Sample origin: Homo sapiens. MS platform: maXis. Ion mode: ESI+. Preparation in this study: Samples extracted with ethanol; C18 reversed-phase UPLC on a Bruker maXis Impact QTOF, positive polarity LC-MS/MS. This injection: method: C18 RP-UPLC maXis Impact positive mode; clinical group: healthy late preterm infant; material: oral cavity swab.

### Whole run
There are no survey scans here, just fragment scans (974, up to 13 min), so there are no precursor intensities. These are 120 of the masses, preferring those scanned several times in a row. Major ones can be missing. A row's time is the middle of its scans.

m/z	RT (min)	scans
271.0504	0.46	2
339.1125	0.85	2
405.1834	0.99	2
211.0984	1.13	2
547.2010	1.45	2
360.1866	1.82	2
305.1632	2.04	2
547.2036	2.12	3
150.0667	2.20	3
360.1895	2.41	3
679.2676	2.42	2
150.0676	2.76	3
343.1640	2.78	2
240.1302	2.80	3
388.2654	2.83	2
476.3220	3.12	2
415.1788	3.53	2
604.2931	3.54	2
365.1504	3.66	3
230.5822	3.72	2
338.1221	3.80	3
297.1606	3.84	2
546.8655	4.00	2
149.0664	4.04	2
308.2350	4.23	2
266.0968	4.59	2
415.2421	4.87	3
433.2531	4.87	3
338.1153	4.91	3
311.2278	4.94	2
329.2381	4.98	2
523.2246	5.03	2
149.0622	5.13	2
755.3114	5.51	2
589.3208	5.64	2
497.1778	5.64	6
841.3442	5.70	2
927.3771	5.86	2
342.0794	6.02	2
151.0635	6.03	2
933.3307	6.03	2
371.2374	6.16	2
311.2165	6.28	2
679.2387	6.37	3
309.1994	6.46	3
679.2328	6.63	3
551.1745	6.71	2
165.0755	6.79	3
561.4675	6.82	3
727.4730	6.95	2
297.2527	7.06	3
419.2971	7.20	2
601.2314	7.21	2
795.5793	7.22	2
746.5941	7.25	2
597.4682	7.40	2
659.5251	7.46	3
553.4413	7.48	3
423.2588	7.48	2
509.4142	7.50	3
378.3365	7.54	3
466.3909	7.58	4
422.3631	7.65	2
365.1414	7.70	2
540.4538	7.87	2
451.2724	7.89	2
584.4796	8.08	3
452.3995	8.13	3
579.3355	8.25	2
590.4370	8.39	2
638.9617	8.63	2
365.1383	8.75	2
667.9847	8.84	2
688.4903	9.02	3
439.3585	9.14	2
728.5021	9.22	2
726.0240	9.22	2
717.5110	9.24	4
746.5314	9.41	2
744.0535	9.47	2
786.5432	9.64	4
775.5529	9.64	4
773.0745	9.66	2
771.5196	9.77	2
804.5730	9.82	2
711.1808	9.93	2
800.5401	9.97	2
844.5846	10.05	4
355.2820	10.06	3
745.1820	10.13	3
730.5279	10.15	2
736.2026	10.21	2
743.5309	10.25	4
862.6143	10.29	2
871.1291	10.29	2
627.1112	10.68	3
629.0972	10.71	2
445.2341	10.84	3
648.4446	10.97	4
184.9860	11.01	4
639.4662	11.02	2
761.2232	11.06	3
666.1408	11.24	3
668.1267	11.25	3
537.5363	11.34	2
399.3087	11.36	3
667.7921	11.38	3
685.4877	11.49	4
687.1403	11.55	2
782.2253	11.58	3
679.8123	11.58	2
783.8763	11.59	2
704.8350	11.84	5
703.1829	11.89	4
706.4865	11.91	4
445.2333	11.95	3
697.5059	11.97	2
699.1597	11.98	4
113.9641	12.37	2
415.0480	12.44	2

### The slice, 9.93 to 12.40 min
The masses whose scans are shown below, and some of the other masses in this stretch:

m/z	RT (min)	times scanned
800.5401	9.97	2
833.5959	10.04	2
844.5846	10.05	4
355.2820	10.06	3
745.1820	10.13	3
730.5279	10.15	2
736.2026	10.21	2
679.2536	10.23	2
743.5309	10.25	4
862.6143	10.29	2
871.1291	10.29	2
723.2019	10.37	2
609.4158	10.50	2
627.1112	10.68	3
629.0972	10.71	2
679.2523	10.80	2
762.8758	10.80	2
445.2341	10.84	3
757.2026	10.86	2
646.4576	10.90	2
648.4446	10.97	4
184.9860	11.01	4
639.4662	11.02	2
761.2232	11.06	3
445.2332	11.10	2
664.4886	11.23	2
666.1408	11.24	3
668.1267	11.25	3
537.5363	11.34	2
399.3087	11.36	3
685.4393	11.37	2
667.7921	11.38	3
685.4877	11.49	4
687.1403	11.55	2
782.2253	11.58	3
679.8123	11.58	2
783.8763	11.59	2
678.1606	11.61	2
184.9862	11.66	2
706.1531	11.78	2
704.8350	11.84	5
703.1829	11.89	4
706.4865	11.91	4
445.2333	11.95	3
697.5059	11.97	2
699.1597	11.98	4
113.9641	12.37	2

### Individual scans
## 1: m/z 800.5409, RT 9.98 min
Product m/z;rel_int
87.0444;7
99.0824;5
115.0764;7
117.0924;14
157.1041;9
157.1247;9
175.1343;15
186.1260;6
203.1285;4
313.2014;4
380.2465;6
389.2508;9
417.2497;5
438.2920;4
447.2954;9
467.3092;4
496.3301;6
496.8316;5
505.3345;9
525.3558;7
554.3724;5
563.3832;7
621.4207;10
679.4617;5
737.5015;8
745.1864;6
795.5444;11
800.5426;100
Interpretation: Small ions: 99.0824 C6H11O+, 87.0444 C4H7O2+.

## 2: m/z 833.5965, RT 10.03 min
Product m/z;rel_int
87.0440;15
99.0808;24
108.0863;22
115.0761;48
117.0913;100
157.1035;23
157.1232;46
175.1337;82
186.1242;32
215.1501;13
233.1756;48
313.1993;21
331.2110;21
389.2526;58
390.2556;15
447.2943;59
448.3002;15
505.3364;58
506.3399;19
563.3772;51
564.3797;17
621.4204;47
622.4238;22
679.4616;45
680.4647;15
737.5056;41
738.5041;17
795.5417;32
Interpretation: Small ions: 87.0440 C4H7O2+.

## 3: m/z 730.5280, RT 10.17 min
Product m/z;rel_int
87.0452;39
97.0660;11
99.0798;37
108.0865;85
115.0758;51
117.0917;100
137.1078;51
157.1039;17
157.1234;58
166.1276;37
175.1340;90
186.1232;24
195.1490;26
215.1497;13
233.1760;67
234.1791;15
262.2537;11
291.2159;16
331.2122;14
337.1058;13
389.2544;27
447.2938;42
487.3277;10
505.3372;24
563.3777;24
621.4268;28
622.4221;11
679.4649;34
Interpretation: Small ions: 87.0452 C4H7O2+.

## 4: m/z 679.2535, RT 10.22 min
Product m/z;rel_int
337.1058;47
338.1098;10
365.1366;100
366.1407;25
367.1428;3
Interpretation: Candidate ion formulas, none certain: C40H39O10+ 0.15.

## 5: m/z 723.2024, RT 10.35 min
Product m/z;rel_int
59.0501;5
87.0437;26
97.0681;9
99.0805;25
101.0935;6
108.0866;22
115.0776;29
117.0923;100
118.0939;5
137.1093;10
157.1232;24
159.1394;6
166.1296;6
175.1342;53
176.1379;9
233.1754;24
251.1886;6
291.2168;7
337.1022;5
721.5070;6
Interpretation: Small ions: 137.1093 C8H13N2+, 87.0437 C4H7O2+, 59.0501 C3H7O+.

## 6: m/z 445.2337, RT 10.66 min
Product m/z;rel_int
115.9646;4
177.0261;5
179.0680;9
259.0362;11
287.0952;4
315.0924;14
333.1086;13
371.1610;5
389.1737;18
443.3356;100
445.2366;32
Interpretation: Best ion formula, uncertain: C20H39NaO7P+. Much of the strong signal is not assigned to this ion.

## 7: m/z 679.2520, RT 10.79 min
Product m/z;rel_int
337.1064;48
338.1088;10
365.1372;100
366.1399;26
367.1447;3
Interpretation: Candidate ion formulas, none certain: C40H39O10+ 0.15.

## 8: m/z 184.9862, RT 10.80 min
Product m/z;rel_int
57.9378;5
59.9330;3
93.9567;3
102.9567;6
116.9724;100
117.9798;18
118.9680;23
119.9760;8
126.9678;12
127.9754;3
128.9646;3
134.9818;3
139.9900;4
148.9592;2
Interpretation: Likely inorganic or metal-containing ion. Confidence 0.80.

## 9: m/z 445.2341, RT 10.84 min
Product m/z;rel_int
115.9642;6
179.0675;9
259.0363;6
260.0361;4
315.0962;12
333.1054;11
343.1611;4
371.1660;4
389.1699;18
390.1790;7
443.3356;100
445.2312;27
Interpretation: Best ion formula, uncertain: C20H39NaO7P+. Much of the strong signal is not assigned to this ion.

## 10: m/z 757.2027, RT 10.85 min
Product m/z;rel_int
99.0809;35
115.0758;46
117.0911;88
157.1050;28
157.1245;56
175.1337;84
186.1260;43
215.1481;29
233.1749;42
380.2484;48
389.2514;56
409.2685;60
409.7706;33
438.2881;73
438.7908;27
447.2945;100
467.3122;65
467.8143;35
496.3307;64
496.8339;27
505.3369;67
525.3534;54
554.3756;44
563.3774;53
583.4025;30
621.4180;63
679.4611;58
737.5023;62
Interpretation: Small ions: 157.1245 C9H17O2+.

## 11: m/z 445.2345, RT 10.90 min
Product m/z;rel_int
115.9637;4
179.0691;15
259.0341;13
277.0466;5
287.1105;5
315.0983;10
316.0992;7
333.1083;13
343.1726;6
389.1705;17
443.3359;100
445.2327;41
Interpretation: Best ion formula, uncertain: C20H39NaO7P+.

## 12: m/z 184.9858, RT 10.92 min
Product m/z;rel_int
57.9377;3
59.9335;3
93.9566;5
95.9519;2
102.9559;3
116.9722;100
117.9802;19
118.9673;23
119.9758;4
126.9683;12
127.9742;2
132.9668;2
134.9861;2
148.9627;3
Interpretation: Likely inorganic or metal-containing ion. Confidence 0.80.

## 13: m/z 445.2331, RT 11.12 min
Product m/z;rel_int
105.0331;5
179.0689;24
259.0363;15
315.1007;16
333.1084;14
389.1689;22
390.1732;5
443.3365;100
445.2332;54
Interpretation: Best ion formula, uncertain: C20H39NaO7P+.

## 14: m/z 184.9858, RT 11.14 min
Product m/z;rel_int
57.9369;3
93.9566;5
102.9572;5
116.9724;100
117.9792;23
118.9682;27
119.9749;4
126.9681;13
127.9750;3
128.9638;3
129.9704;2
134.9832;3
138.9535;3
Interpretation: Likely inorganic or metal-containing ion. Confidence 0.80.

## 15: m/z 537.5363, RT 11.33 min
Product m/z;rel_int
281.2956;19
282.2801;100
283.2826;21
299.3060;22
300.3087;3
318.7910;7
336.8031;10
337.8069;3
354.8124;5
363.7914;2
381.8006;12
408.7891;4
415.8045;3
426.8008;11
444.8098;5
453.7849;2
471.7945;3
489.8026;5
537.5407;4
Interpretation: [M+H]+ of C34H68N2O2; a weak lead is N-[2-(hexadecanoylamino)ethyl]hexadecanamide, CCCCCCCCCCCCCCCC(=O)NCCNC(=O)CCCCCCCCCCCCCCC or something close to it. Confidence 0.66. Likely class: Fatty Acyls.
Annotated peaks:
m/z 281.2956 C18H37N2+
m/z 282.2801 C18H36NO+
m/z 299.3060 C18H39N2O+
m/z 537.5407 precursor

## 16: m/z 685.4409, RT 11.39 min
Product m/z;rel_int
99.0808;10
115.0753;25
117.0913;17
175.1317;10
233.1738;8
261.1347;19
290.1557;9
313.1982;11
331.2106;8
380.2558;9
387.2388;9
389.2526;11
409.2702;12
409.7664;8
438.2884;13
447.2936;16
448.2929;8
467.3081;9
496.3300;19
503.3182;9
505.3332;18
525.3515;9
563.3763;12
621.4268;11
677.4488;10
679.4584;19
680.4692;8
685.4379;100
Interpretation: Best ion formula, uncertain: C42H63NaO4P+. This ion alone may not settle the call.

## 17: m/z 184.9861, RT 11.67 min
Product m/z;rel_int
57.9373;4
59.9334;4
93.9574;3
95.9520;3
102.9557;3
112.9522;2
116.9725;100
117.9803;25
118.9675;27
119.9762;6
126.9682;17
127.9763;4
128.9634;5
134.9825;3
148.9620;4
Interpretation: Likely inorganic or metal-containing ion. Confidence 0.80.

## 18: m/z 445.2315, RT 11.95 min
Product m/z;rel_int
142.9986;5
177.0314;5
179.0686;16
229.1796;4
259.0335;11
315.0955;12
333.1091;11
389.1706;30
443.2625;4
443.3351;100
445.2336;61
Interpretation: Best ion formula, uncertain: C20H39NaO7P+.

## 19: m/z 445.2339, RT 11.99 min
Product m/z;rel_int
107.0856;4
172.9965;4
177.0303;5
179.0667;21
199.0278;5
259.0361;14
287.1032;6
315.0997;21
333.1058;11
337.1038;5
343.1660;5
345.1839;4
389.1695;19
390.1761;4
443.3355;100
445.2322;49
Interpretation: Best ion formula, uncertain: C20H39NaO7P+.

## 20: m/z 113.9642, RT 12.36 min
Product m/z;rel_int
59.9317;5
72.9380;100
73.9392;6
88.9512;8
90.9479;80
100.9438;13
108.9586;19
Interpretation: Likely inorganic or metal-containing ion. Confidence 0.80.

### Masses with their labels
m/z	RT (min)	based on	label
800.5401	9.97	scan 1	unassigned
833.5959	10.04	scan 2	unassigned
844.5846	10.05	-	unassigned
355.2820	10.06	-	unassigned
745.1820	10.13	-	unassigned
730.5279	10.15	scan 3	unassigned
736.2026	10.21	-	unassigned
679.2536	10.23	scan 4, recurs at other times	unassigned (perhaps background, or a peak's tail)
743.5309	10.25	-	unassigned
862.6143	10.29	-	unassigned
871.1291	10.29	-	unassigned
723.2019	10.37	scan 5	unassigned
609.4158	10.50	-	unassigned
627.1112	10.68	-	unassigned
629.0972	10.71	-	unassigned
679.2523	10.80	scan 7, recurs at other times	unassigned (perhaps background, or a peak's tail)
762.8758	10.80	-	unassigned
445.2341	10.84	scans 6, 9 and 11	tentatively C20H39NaO7P+ (the spectrum may be mixed)
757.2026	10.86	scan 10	unassigned
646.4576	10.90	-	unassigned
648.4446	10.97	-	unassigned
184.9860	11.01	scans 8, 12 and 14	probably an inorganic or metal-containing ion
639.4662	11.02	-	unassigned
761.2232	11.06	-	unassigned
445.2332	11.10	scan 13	tentatively C20H39NaO7P+
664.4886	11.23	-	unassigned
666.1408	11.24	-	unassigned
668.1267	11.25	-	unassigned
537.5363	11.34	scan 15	tentatively N-[2-(hexadecanoylamino)ethyl]hexadecanamide or an isomer, C34H68N2O2 [M+H]+, usually a lab contaminant
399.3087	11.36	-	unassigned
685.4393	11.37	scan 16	tentatively C42H63NaO4P+
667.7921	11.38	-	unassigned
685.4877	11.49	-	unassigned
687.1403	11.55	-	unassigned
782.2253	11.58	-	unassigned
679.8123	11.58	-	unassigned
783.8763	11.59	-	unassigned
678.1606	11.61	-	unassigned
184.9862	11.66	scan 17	probably an inorganic or metal-containing ion
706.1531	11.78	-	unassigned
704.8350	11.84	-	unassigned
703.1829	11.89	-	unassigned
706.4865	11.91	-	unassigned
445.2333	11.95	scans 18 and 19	tentatively C20H39NaO7P+
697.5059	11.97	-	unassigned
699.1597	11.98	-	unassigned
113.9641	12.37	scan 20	probably an inorganic or metal-containing ion